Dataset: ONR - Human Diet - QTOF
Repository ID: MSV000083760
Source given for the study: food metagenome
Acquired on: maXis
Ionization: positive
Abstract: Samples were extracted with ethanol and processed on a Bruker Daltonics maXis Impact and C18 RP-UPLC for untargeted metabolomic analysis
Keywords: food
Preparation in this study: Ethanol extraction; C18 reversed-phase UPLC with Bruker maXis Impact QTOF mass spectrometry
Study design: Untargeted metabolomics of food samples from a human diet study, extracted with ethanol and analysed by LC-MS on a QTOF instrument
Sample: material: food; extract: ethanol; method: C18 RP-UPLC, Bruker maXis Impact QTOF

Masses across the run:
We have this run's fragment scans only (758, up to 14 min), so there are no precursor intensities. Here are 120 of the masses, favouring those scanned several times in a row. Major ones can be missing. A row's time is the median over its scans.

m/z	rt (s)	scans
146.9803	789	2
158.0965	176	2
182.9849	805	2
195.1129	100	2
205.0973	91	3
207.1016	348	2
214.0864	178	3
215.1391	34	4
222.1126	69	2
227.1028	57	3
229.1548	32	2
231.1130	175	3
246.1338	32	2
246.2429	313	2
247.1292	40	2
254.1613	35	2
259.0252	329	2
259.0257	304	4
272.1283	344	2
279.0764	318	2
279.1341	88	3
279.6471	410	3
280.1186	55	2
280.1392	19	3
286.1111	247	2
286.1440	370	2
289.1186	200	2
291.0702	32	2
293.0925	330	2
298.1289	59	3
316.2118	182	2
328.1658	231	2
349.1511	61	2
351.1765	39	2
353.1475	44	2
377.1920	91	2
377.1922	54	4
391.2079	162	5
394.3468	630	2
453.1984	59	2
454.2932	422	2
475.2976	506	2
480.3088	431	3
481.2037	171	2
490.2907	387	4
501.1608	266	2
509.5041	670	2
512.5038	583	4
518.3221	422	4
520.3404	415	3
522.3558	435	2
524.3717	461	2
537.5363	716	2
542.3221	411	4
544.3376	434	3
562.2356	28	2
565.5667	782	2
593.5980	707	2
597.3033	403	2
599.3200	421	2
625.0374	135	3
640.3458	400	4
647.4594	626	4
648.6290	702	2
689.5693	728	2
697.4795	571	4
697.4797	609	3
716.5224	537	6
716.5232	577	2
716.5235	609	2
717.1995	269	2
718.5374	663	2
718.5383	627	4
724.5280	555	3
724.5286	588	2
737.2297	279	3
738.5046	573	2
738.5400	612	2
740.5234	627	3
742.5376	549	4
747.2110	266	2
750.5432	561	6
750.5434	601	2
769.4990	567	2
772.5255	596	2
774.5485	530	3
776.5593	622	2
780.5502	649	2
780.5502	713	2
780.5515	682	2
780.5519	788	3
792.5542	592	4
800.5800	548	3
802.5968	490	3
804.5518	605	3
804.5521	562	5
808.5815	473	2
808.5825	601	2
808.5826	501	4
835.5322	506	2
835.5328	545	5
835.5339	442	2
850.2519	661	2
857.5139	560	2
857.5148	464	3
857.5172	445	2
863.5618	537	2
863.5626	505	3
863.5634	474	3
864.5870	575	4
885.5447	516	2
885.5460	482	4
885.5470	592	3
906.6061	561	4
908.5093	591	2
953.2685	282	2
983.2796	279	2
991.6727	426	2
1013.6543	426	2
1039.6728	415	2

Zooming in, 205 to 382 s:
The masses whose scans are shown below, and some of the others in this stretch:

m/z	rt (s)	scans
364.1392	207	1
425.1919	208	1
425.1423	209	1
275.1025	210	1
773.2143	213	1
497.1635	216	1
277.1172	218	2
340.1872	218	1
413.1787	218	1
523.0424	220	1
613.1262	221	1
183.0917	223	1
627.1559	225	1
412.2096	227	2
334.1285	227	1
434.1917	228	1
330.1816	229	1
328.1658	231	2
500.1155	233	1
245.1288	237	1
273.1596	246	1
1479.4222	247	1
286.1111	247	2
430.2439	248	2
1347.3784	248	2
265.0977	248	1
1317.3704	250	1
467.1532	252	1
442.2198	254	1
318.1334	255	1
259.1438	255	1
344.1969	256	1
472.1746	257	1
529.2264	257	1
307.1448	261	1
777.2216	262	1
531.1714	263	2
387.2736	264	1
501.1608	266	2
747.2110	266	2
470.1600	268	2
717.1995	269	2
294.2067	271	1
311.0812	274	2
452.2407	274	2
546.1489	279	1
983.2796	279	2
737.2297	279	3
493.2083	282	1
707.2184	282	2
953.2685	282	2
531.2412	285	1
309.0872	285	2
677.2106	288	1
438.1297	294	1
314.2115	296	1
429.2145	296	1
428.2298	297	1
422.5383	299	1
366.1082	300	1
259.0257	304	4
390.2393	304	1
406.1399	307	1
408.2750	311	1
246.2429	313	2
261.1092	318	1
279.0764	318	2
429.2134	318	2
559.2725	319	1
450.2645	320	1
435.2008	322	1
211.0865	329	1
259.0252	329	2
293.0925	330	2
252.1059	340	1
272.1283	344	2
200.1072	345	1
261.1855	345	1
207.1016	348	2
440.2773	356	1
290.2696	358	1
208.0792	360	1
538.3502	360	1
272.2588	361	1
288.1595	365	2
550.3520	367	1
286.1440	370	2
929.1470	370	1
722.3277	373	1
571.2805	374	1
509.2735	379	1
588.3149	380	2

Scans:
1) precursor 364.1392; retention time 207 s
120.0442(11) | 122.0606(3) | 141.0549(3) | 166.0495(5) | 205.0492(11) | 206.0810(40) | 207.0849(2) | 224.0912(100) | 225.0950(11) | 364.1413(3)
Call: Tentative composition C18H22NO7+. Confidence 0.73.
Peak formulas, by exact mass: m/z 364.1413 C18H22NO7+ precursor; m/z 224.0912 C11H14NO4+; m/z 206.0810 C11H12NO3+; m/z 205.0492 C11H9O4+; m/z 166.0495 C8H8NO3+; m/z 120.0442 C7H6NO+

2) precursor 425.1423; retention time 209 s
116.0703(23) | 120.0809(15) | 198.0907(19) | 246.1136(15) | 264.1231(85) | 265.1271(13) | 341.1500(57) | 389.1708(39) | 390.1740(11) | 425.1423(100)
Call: Low-mass fragments fit 120.0809 C8H10N+, 116.0703 C5H10NO2+. Formula: undetermined. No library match.

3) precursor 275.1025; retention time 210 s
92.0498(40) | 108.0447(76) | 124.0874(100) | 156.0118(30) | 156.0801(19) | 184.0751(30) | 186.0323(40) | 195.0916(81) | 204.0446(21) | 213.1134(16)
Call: Ion C14H15N2O4+, likely [M+H]+ of C14H14N2O4; structure open. A better scan would help confirm this. Confidence 0.87.
Ranked candidates for C14H14N2O4 [M+H]+: CC1(C(=O)O)NC(C(=O)O)Cc2c1[nH]c1ccccc21 (0.28); O=C(O)CC1NC(C(=O)O)Cc2c1[nH]c1ccccc21 (in silico) (0.05); not listed (0.67)
Peak formulas, by exact mass: m/z 195.0916 C13H11N2+; m/z 184.0751 C12H10NO+; m/z 156.0801 C11H10N+; m/z 108.0447 C6H6NO+; m/z 92.0498 C6H6N+

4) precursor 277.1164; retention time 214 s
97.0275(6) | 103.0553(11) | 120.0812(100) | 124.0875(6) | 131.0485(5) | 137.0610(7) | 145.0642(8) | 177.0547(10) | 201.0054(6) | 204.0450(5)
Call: Low-mass fragments fit 124.0875 C6H10N3+, 120.0812 C8H10N+. Formula: undetermined. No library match.

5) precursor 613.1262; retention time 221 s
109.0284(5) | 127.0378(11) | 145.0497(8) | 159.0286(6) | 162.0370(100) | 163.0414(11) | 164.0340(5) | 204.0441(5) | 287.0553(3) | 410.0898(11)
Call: Low-mass fragments fit 159.0286 C6H7O5+, 145.0497 C6H9O4+. Formula: undetermined. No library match.

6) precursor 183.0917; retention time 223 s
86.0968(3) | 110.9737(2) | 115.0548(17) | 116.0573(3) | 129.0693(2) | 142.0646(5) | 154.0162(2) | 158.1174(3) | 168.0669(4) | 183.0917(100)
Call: [M+H]+ of C12H10N2; best candidate, uncertain: Harman, Cc1nccc2c1[nH]c1ccccc12. The call may need more than this one scan. Confidence 0.65.
Ranked candidates for C12H10N2 [M+H]+: Harman, Cc1nccc2c1[nH]c1ccccc12 (0.65); not listed (0.35)
Peak formulas, by exact mass: m/z 183.0917 C12H11N2+ precursor; m/z 142.0646 C10H8N+; m/z 129.0693 C10H9+; m/z 115.0548 C9H7+

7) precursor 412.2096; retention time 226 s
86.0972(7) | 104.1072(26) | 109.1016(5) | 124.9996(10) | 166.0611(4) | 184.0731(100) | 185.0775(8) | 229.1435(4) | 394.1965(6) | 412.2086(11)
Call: Tentatively the lipid LPC 9:1;O (C17H34NO8P, [M+H]+). Confidence 0.51.
Peak formulas, by exact mass: m/z 412.2086 C17H35NO8P+ precursor; m/z 229.1435 C12H21O4+; m/z 184.0731 C5H15NO4P+; m/z 124.9996 C2H6O4P+; m/z 109.1016 C8H13+; m/z 104.1072 C5H14NO+; m/z 86.0972 C5H12N+

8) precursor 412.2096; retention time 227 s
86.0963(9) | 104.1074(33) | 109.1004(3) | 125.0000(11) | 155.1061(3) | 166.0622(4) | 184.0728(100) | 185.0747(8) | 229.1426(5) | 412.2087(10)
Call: Tentatively the lipid LPC 9:1;O (C17H34NO8P, [M+H]+). Confidence 0.51.
Peak formulas, by exact mass: m/z 412.2087 C17H35NO8P+ precursor; m/z 184.0728 C5H15NO4P+; m/z 166.0622 C5H13NO3P+; m/z 125.0000 C2H6O4P+; m/z 104.1074 C5H14NO+; m/z 86.0963 C5H12N+

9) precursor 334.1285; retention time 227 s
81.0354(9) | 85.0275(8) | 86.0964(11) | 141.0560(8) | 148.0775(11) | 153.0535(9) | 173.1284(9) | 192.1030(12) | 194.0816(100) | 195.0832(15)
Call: Low-mass fragments fit 173.1284 C8H17N2O2+, 86.0964 C5H12N+. Formula: undetermined. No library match.

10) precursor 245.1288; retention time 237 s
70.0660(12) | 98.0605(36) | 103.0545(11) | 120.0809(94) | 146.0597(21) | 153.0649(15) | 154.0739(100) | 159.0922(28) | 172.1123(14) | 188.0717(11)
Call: Likely cyclo(L-Phe-D-Pro), O=C1NC(Cc2ccccc2)C(=O)N2CCCC12 or a close isomer (C14H16N2O2, [M+H]+). Confidence 0.85. Likely class: Carboxylic acids and derivatives.
Peak formulas, by exact mass: m/z 188.0717 C11H10NO2+; m/z 172.1123 C12H14N+; m/z 159.0922 C10H11N2+; m/z 154.0739 C7H10N2O2+•; m/z 146.0597 C9H8NO+; m/z 120.0809 C8H10N+; m/z 103.0545 C8H7+; m/z 98.0605 C5H8NO+; m/z 70.0660 C4H8N+

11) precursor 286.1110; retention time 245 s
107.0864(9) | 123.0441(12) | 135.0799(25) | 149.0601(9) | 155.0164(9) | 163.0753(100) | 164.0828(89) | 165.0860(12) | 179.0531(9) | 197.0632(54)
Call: Tentative composition C13H20NO4S+. A better scan would help confirm this. Confidence 0.81.
Peak formulas, by exact mass: m/z 197.0632 C10H13O2S+; m/z 179.0531 C10H11OS+; m/z 164.0828 C10H12O2+•; m/z 163.0753 C10H11O2+; m/z 155.0164 C7H7O2S+; m/z 149.0601 C9H9O2+; m/z 135.0799 C9H11O+; m/z 123.0441 C7H7O2+; m/z 107.0864 C8H11+

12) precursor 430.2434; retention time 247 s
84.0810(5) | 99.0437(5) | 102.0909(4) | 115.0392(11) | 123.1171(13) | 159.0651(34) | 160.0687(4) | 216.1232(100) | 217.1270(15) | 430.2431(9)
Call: Likely COC(=O)CCC(=O)OCCN1C(C)(C)CC(OC(=O)CCC(=O)OC)CC1(C)C (C21H35NO8, [M+H]+). Confidence 0.78. Likely class: Carboxylic acids and derivatives.
Ranked candidates for C21H35NO8 [M+H]+: COC(=O)CCC(=O)OCCN1C(C)(C)CC(OC(=O)CCC(=O)OC)CC1(C)C (0.78); not listed (0.22)
Peak formulas, by exact mass: m/z 430.2431 C21H36NO8+ precursor; m/z 216.1232 C10H18NO4+; m/z 159.0651 C7H11O4+ (piece *CCOC(=O)CCC(=O)OC); m/z 123.1171 C9H15+; m/z 115.0392 C5H7O3+ (piece *C(=O)CCC(=O)OC); m/z 102.0909 C5H12NO+; m/z 99.0437 C5H7O2+; m/z 84.0810 C5H10N+ tetrahydropyridinium (piperidine type)

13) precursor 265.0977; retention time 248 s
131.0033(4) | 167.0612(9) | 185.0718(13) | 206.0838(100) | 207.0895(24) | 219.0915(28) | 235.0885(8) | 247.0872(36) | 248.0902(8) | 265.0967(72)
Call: Likely Perlolyrine, OCc1ccc(-c2nccc3c2[nH]c2ccccc23)o1 (C16H12N2O2, [M+H]+). Confidence 0.74.
Ranked candidates for C16H12N2O2 [M+H]+: Perlolyrine, OCc1ccc(-c2nccc3c2[nH]c2ccccc23)o1 (0.74); not listed (0.26)
Peak formulas, by exact mass: m/z 265.0967 C16H13N2O2+ precursor; m/z 247.0872 C16H11N2O+; m/z 219.0915 C15H11N2+; m/z 206.0838 C14H10N2+•; m/z 185.0718 C11H9N2O+; m/z 167.0612 C11H7N2+ (piece *c1nccc2c1[nH]c1ccccc12)

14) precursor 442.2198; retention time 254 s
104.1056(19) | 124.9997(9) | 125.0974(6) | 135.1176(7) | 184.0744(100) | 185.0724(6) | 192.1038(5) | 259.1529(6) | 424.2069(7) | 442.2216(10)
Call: Tentative composition C18H37NO9P+. Confidence 0.69. Likely class: Glycerophospholipids.
Ranked candidates for C18H36NO9P [M+H]+: CC(=O)OC(COCCCCCCCC(=O)O)COP(=O)([O-])OCC[N+](C)(C)C (0.13); not listed (0.87)
Peak formulas, by exact mass: m/z 442.2216 C18H37NO9P+ precursor; m/z 184.0744 C5H15NO4P+; m/z 135.1176 C10H15+; m/z 124.9997 C2H6O4P+

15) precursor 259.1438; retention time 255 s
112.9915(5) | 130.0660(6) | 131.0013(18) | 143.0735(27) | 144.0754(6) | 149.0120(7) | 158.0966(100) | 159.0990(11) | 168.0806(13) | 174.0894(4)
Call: Losses from the precursor: C3H9NO2 to 168.0806. Formula candidates: C15H19N2O2+, score 0.52. If right, neutral C15H18N2O2, [M+H]+. Assuming C15H19N2O2+: fragment formulas: 168.0806 C12H10N+, 158.0966 C11H12N+, 130.0660 C9H8N+. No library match.

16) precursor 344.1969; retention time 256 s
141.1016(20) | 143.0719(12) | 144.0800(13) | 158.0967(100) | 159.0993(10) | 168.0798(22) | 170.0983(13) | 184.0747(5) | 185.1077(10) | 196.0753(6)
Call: Ion C19H26N3O3+, likely [M+H]+ of C19H25N3O3; structure open. A better scan would help confirm this. Confidence 0.88.
Peak formulas, by exact mass: m/z 196.0753 C13H10NO+; m/z 185.1077 C12H13N2+; m/z 158.0967 C11H12N+; m/z 144.0800 C10H10N+; m/z 141.1016 C7H13N2O+

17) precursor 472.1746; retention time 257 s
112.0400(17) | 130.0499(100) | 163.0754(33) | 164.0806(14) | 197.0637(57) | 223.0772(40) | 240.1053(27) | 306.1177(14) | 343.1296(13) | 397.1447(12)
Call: Tentatively CC(C)(C)c1cc(O)c(SCC(NC(=O)CCC(N)C(=O)O)C(=O)NCC(=O)O)cc1O or a related isomer (C20H29N3O8S, [M+H]+). Confidence 0.51. Likely class: Carboxylic acids and derivatives.
Ranked candidates for C20H29N3O8S [M+H]+: CC(C)(C)c1cc(O)c(SCC(NC(=O)CCC(N)C(=O)O)C(=O)NCC(=O)O)cc1O (0.12); not listed (0.88)
Peak formulas, by exact mass: m/z 343.1296 C18H19N2O5+; m/z 306.1177 C12H20NO8+; m/z 240.1053 C12H18NO2S+; m/z 223.0772 C10H13N3OS+•; m/z 197.0637 C10H13O2S+; m/z 163.0754 C10H11O2+; m/z 130.0499 C5H8NO3+; m/z 112.0400 C5H6NO2+

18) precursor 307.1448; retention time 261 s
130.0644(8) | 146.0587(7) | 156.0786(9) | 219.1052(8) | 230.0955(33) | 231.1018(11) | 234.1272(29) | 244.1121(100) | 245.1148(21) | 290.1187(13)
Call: [M+H]+ of C19H18N2O2; best candidate, uncertain: O=C(O)C1Cc2c([nH]c3ccccc23)C(Cc2ccccc2)N1. Confidence 0.68.
Ranked candidates for C19H18N2O2 [M+H]+: O=C(O)C1Cc2c([nH]c3ccccc23)C(Cc2ccccc2)N1 (0.68); not listed (0.32)
Peak formulas, by exact mass: m/z 290.1187 C19H16NO2+; m/z 244.1121 C18H14N+; m/z 234.1272 C17H16N+; m/z 130.0644 C9H8N+

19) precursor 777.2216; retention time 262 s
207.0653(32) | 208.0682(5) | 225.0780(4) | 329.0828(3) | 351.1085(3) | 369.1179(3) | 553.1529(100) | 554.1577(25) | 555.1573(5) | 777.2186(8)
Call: Ion C34H42NaO19+, likely [M+Na]+ of C34H42O19; structure open. Confidence 1.00. Likely class: Cinnamic acids and derivatives.
Ranked candidates for C34H42O19 [M+Na]+: 1,2-Disinapoylgentiobiose, COc1cc(C=CC(=O)OC2OC(COC3OC(CO)C(O)C(O)C3O)C(O)C(O)C2OC(=O)C=Cc2cc(OC)c(O)c(OC)c2)cc(OC)c1O (0.21); Sibiricose A4, COc1cc(C=CC(=O)OC2C(CO)OC(OC3(CO)OC(CO)C(O)C3OC(=O)C=Cc3cc(OC)c(O)c(OC)c3)C(O)C2O)cc(OC)c1O (0.07); COc1cc(C=CC(=O)OCC2OC(OCC3OC(OC(=O)C=Cc4cc(OC)c(O)c(OC)c4)C(O)C(O)C3O)C(O)C(O)C2O)cc(OC)c1O (0.06); COc1cc(C=CC(=O)OC2OC(COC3OC(CO)C(O)C(O)C3O)C(OC(=O)C=Cc3cc(OC)c(O)c(OC)c3)C(O)C2O)cc(OC)c1O (0.04); 3',6-Disinapoylsucrose, COc1cc(C=CC(=O)OCC2OC(OC3(CO)OC(CO)C(O)C3OC(=O)C=Cc3cc(OC)c(O)c(OC)c3)C(O)C(O)C2O)cc(OC)c1O (0.04); not listed (0.58)
Peak formulas, by exact mass: m/z 777.2186 C34H42NaO19+ precursor; m/z 553.1529 C23H30NaO14+; m/z 207.0653 C11H11O4+

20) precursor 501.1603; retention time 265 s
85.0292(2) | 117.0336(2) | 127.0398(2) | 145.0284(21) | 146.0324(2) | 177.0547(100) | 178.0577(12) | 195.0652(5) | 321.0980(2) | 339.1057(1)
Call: Ion C22H29O13+, likely [M+H-H2O]+ of C22H30O14; structure open. Confidence 0.88. Likely class: Cinnamic acids and derivatives.
Ranked candidates for C22H30O14 [M+H-H2O]+: Sibiricose A5, COc1cc(C=CC(=O)OC2C(O)C(CO)OC2(CO)OC2OC(CO)C(O)C(O)C2O)ccc1O (0.08); Arillatose B, COc1cc(C=CC(=O)OCC2OC(OC3(CO)OC(CO)C(O)C3O)C(O)C(O)C2O)ccc1O (0.06); not listed (0.86)
Peak formulas, by exact mass: m/z 195.0652 C10H11O4+; m/z 177.0547 C10H9O3+; m/z 145.0284 C9H5O2+

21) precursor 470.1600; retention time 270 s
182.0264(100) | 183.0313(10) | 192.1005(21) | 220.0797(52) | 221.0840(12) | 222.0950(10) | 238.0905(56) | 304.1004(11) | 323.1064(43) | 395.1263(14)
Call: Ion C20H28N3O8S+, likely [M+H]+ of C20H27N3O8S; structure open. A better scan would help confirm this. Confidence 0.72.
Peak formulas, by exact mass: m/z 395.1263 C18H23N2O6S+; m/z 323.1064 C15H19N2O4S+; m/z 304.1004 C16H18NO3S+; m/z 238.0905 C12H16NO2S+; m/z 222.0950 C12H16NOS+; m/z 220.0797 C12H14NOS+; m/z 182.0264 C8H8NO2S+

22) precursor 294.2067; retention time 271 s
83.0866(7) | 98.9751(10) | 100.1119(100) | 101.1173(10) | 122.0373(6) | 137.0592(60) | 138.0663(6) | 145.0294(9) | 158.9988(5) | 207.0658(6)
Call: Tentative composition C17H28NO3+. The call may need more than this one scan. Confidence 0.75.
Peak formulas, by exact mass: m/z 145.0294 C9H5O2+; m/z 137.0592 C8H9O2+; m/z 100.1119 C6H14N+; m/z 83.0866 C6H11+

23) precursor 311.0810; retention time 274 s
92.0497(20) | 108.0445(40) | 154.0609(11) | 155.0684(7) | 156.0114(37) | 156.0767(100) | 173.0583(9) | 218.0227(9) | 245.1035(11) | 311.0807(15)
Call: Likely Sulfadimethoxine, COc1cc(NS(=O)(=O)c2ccc(N)cc2)nc(OC)n1 (C12H14N4O4S, [M+H]+). Confidence 0.79. Likely class: Benzene and substituted derivatives.
Ranked candidates for C12H14N4O4S [M+H]+: Sulfadimethoxine, COc1cc(NS(=O)(=O)c2ccc(N)cc2)nc(OC)n1 (0.79); sulphamoprine, COc1cc(OC)nc(NS(=O)(=O)c2ccc(N)cc2)n1 (0.09); Sulfadoxine, COc1ncnc(NS(=O)(=O)c2ccc(N)cc2)c1OC (0.05); not listed (0.07)
Peak formulas, by exact mass: m/z 311.0807 C12H15N4O4S+ precursor; m/z 245.1035 C12H13N4O2+; m/z 218.0227 C6H8N3O4S+ (piece *S(=O)(=O)Nc1cc(OC)nc(OC)n1); m/z 156.0767 C6H10N3O2+ (piece *Nc1cc(OC)nc(OC)n1); m/z 156.0114 C6H6NO2S+ (piece *S(=O)(=O)c1ccc(N)cc1); m/z 154.0609 C6H8N3O2+ (piece *Nc1cc(OC)nc(OC)n1); m/z 108.0445 C6H6NO+; m/z 92.0497 C6H6N+ (piece *c1ccc(N)cc1)

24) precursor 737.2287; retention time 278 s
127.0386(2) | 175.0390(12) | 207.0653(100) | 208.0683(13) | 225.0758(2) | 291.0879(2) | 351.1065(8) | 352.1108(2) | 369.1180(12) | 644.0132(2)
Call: Ion C34H41O18+, likely [M+H-H2O]+ of C34H42O19; structure open. Confidence 0.95. Likely class: Cinnamic acids and derivatives.
Ranked candidates for C34H42O19 [M+H-H2O]+: 1,2-Disinapoylgentiobiose, COc1cc(C=CC(=O)OC2OC(COC3OC(CO)C(O)C(O)C3O)C(O)C(O)C2OC(=O)C=Cc2cc(OC)c(O)c(OC)c2)cc(OC)c1O (0.06); 3',6-Disinapoylsucrose, COc1cc(C=CC(=O)OCC2OC(OC3(CO)OC(CO)C(O)C3OC(=O)C=Cc3cc(OC)c(O)c(OC)c3)C(O)C(O)C2O)cc(OC)c1O (0.06); COc1cc(C=CC(=O)OCC2OC(CO)(OC3OC(CO)C(O)C(OC(=O)C=Cc4cc(OC)c(O)c(OC)c4)C3O)C(O)C2O)cc(OC)c1O (0.03); not listed (0.85)
Peak formulas, by exact mass: m/z 369.1180 C17H21O9+; m/z 207.0653 C11H11O4+; m/z 175.0390 C10H7O3+

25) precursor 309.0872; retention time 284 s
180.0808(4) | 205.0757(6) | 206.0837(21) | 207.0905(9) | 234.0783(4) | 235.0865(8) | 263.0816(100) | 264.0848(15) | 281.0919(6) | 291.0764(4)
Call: Likely Flazin, O=C(O)c1cc2c([nH]c3ccccc32)c(-c2ccc(CO)o2)n1 (C17H12N2O4, [M+H]+). Confidence 0.81. Likely class: Harmala alkaloids.
Ranked candidates for C17H12N2O4 [M+H]+: Flazin, O=C(O)c1cc2c([nH]c3ccccc32)c(-c2ccc(CO)o2)n1 (0.81); not listed (0.19)
Peak formulas, by exact mass: m/z 281.0919 C16H13N2O3+; m/z 263.0816 C16H11N2O2+; m/z 235.0865 C15H11N2O+; m/z 206.0837 C14H10N2+•; m/z 205.0757 C14H9N2+; m/z 180.0808 C13H10N+

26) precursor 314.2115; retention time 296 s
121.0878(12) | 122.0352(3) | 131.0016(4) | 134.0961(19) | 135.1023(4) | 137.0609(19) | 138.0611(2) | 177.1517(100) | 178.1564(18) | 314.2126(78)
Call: Low-mass fragments fit 134.0961 C9H12N+. Formula candidates: C20H28NO2+, score 0.72. If right, neutral C20H27NO2, [M+H]+. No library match.

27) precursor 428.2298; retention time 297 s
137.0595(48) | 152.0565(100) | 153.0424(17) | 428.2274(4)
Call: Tentative composition C22H30N5O4+. Confidence 0.65.
Peak formulas, by exact mass: m/z 428.2274 C22H30N5O4+ precursor; m/z 153.0424 C7H7NO3+•; m/z 152.0565 C5H6N5O+; m/z 137.0595 C8H9O2+

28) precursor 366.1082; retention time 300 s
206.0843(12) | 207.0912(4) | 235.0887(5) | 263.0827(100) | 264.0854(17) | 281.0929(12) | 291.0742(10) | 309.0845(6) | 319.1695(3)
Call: Ion C19H16N3O5+, likely [M+H]+ of C19H15N3O5; structure open.

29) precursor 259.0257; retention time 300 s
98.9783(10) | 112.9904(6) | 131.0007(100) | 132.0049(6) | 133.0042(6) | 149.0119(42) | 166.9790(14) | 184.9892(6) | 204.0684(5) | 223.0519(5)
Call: Likely metal adduct ion. Confidence 0.82.

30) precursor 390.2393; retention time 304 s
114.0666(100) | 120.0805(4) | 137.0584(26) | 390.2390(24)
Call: Tentative composition C21H32N3O4+. Another ion of the same compound would help confirm this. Confidence 0.74.
Peak formulas, by exact mass: m/z 390.2390 C21H32N3O4+ precursor; m/z 137.0584 C6H7N3O+•; m/z 120.0805 C8H10N+; m/z 114.0666 C4H8N3O+

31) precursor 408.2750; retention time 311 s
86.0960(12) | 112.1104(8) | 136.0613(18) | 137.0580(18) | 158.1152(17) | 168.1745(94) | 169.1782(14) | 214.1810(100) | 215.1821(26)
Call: Formula candidates: C23H38NO5+, score 0.70. Assuming C23H38NO5+: assigned product ions: 214.1810 C12H24NO2+, 168.1745 C11H22N+, 136.0613 C4H10NO4+, 86.0960 C5H12N+. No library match.

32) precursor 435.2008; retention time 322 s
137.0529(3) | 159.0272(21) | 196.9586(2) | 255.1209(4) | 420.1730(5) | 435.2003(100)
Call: Tentative composition C22H28N4NaO4+. A better scan would help confirm this. Confidence 0.82.
Peak formulas, by exact mass: m/z 435.2003 C22H28N4NaO4+ precursor; m/z 255.1209 C12H16N4NaO+; m/z 159.0272 C5H4N4NaO+

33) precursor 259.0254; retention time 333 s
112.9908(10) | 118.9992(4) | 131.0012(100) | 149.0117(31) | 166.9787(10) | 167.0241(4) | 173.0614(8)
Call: Likely metal adduct ion. Confidence 0.82.

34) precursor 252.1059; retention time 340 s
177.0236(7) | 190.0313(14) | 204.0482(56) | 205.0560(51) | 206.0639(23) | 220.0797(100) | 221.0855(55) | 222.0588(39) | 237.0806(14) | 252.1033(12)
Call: Tentative composition C13H18NO2S+. Confidence 0.79.
Peak formulas, by exact mass: m/z 252.1033 C13H18NO2S+ precursor; m/z 222.0588 C11H12NO2S+; m/z 220.0797 C12H14NOS+; m/z 206.0639 C11H12NOS+; m/z 205.0560 C11H11NOS+•; m/z 204.0482 C11H10NOS+; m/z 190.0313 C10H8NOS+

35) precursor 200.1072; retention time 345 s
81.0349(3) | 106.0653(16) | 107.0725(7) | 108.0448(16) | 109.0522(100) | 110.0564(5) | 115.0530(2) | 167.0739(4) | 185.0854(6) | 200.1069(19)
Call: Tentatively 3-(4-methylanilino)phenol, Cc1ccc(Nc2cccc(O)c2)cc1 or a related isomer (C13H13NO, [M+H]+). Confidence 0.51. Likely class: Benzene and substituted derivatives.
Peak formulas, by exact mass: m/z 200.1069 C13H14NO+ precursor; m/z 109.0522 C6H7NO+•; m/z 108.0448 C6H6NO+; m/z 106.0653 C7H8N+

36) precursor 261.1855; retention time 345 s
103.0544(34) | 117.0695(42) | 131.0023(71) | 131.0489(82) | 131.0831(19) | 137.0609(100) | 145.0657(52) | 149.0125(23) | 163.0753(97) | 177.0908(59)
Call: Low-mass fragments fit 131.0489 C9H7O+, 117.0695 C9H9+, 103.0544 C8H7+. Formula: undetermined. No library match.

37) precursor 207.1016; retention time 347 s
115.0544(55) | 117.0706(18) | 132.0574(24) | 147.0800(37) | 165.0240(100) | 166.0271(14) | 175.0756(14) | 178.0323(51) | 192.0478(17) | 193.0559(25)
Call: The ion is C12H15O3+.

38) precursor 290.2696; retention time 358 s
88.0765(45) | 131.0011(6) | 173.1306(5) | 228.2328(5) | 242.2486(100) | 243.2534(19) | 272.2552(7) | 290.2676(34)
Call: Tentative composition C16H36NO3+. Confidence 0.50.
Ranked candidates for C16H36NO3 [M]+: dodecyl-hydroxy-bis(2-hydroxyethyl)azanium, CCCCCCCCCCCC[N+](O)(CCO)CCO (0.43); not listed (0.57)
Peak formulas, by exact mass: m/z 290.2676 C16H36NO3+ precursor; m/z 242.2486 C15H32NO+; m/z 228.2328 C14H30NO+; m/z 88.0765 C4H10NO+

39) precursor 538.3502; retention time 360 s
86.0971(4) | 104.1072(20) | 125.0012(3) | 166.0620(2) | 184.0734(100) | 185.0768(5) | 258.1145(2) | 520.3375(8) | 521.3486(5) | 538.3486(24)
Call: Probably LPC 18:1;O, C26H52NO8P, as [M+H]+. Confidence 0.90.
Peak formulas, by exact mass: m/z 538.3486 C26H53NO8P+ precursor; m/z 184.0734 C5H15NO4P+; m/z 104.1072 C5H14NO+

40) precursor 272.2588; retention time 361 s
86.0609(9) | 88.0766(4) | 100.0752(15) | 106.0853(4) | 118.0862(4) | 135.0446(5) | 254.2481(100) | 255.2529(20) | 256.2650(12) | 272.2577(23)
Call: The ion is C16H34NO2+. A better scan would help confirm this. Confidence 0.96.
Peak formulas, by exact mass: m/z 272.2577 C16H34NO2+ precursor; m/z 254.2481 C16H32NO+; m/z 100.0752 C5H10NO+; m/z 88.0766 C4H10NO+; m/z 86.0609 C4H8NO+

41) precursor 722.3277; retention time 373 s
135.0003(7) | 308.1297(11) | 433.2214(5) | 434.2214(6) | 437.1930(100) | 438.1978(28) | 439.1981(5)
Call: Formula candidates: C29H58NO15P2+, score 0.14. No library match.

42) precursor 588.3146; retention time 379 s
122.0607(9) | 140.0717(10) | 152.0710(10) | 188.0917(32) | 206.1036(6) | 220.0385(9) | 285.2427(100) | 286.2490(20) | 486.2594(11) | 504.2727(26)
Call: Ion C25H51NO12P+, likely [M+H]+ of C25H50NO12P; structure open. Confidence 0.70. Likely class: Glycerophospholipids.
Peak formulas, by exact mass: m/z 504.2727 C24H43NO8P+; m/z 285.2427 C17H33O3+; m/z 188.0917 C8H14NO4+; m/z 152.0710 C8H10NO2+; m/z 140.0717 C7H10NO2+; m/z 122.0607 C7H8NO+

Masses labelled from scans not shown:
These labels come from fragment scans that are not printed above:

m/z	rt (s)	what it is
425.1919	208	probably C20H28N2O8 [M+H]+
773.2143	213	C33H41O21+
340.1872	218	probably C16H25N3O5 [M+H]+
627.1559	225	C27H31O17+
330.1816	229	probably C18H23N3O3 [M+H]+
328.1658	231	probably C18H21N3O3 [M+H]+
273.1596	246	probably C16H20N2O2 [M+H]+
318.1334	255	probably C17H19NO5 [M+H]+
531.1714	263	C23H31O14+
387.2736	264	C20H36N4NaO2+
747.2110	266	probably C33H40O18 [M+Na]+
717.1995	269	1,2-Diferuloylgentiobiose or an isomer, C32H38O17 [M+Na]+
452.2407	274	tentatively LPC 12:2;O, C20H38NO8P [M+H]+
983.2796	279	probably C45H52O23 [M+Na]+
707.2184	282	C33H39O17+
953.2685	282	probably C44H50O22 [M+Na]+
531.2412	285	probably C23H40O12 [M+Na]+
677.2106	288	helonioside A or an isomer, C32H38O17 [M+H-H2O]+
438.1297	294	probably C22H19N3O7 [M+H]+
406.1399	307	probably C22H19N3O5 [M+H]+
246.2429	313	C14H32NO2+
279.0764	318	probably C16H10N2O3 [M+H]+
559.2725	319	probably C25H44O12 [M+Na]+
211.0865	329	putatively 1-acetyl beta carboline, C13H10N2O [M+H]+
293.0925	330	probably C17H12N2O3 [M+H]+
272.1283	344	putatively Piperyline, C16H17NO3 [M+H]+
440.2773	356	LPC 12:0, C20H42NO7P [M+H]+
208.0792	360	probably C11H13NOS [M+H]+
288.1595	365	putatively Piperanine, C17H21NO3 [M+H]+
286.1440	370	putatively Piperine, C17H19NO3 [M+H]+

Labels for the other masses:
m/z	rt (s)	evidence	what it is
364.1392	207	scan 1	tentatively C18H22NO7+
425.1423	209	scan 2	no label
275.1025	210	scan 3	probably C14H14N2O4 [M+H]+
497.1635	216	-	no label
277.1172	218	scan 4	no label
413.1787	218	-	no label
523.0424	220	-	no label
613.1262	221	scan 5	no label
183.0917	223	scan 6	tentatively Harman, C12H10N2 [M+H]+
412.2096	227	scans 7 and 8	tentatively LPC 9:1;O, C17H34NO8P [M+H]+
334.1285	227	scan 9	no label
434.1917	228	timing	probably [M+Na]+ of the molecule that gives 412.2096 (tentatively LPC 9:1;O)
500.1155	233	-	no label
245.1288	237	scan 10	likely cyclo(L-Phe-D-Pro) or an isomer, C14H16N2O2 [M+H]+
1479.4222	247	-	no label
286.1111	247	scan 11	tentatively C13H20NO4S+
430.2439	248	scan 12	likely COC(=O)CCC(=O)OCCN1C(C)(C)CC(OC(=O)CCC(=O)OC)CC1(C)C, C21H35NO8 [M+H]+, usually a lab contaminant
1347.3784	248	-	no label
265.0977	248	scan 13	likely Perlolyrine, C16H12N2O2 [M+H]+
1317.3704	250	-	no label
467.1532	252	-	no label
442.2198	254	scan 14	tentatively C18H37NO9P+
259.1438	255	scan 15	no label
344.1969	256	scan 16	probably C19H25N3O3 [M+H]+
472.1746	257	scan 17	tentatively CC(C)(C)c1cc(O)c(SCC(NC(=O)CCC(N)C(=O)O)C(=O)NCC(=O)O)cc1O or an isomer, C20H29N3O8S [M+H]+
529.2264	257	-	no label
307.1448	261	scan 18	tentatively O=C(O)C1Cc2c([nH]c3ccccc23)C(Cc2ccccc2)N1, C19H18N2O2 [M+H]+
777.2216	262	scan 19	probably C34H42O19 [M+Na]+
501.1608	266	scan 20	probably C22H30O14 [M+H-H2O]+
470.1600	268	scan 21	probably C20H27N3O8S [M+H]+
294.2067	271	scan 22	tentatively C17H28NO3+
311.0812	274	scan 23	likely Sulfadimethoxine, C12H14N4O4S [M+H]+, often an added standard
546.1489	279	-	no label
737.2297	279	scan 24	probably C34H42O19 [M+H-H2O]+
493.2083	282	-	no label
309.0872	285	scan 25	likely Flazin, C17H12N2O4 [M+H]+
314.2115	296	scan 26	no label
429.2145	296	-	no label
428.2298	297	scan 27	tentatively C22H30N5O4+
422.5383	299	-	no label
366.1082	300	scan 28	probably C19H15N3O5 [M+H]+
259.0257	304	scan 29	probably a metal adduct ion
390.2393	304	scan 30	tentatively C21H32N3O4+
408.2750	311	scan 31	no label
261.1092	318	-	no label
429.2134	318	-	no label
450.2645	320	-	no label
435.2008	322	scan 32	tentatively C22H28N4NaO4+
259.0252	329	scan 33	probably a metal adduct ion
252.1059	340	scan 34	tentatively C13H18NO2S+
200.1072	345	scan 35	tentatively 3-(4-methylanilino)phenol or an isomer, C13H13NO [M+H]+
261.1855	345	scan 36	no label
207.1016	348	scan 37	probably C12H15O3+
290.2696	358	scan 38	tentatively C16H36NO3+
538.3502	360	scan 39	likely LPC 18:1;O, C26H52NO8P [M+H]+
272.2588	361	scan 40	probably C16H34NO2+
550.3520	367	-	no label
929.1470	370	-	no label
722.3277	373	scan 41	no label
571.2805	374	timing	probably [2M+H]+ of the molecule that gives 286.1440 (putatively Piperine)
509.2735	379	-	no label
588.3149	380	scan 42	probably C25H50NO12P [M+H]+

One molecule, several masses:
- At 227 s, 2 masses probably come from one molecule, tentatively LPC 9:1;O (C17H34NO8P): 412.2096 [M+H]+ and 434.1917 [M+Na]+.
- At 370 s, 2 masses probably come from one molecule, putatively Piperine (C17H19NO3): 286.1440 [M+H]+ and 571.2805 [2M+H]+.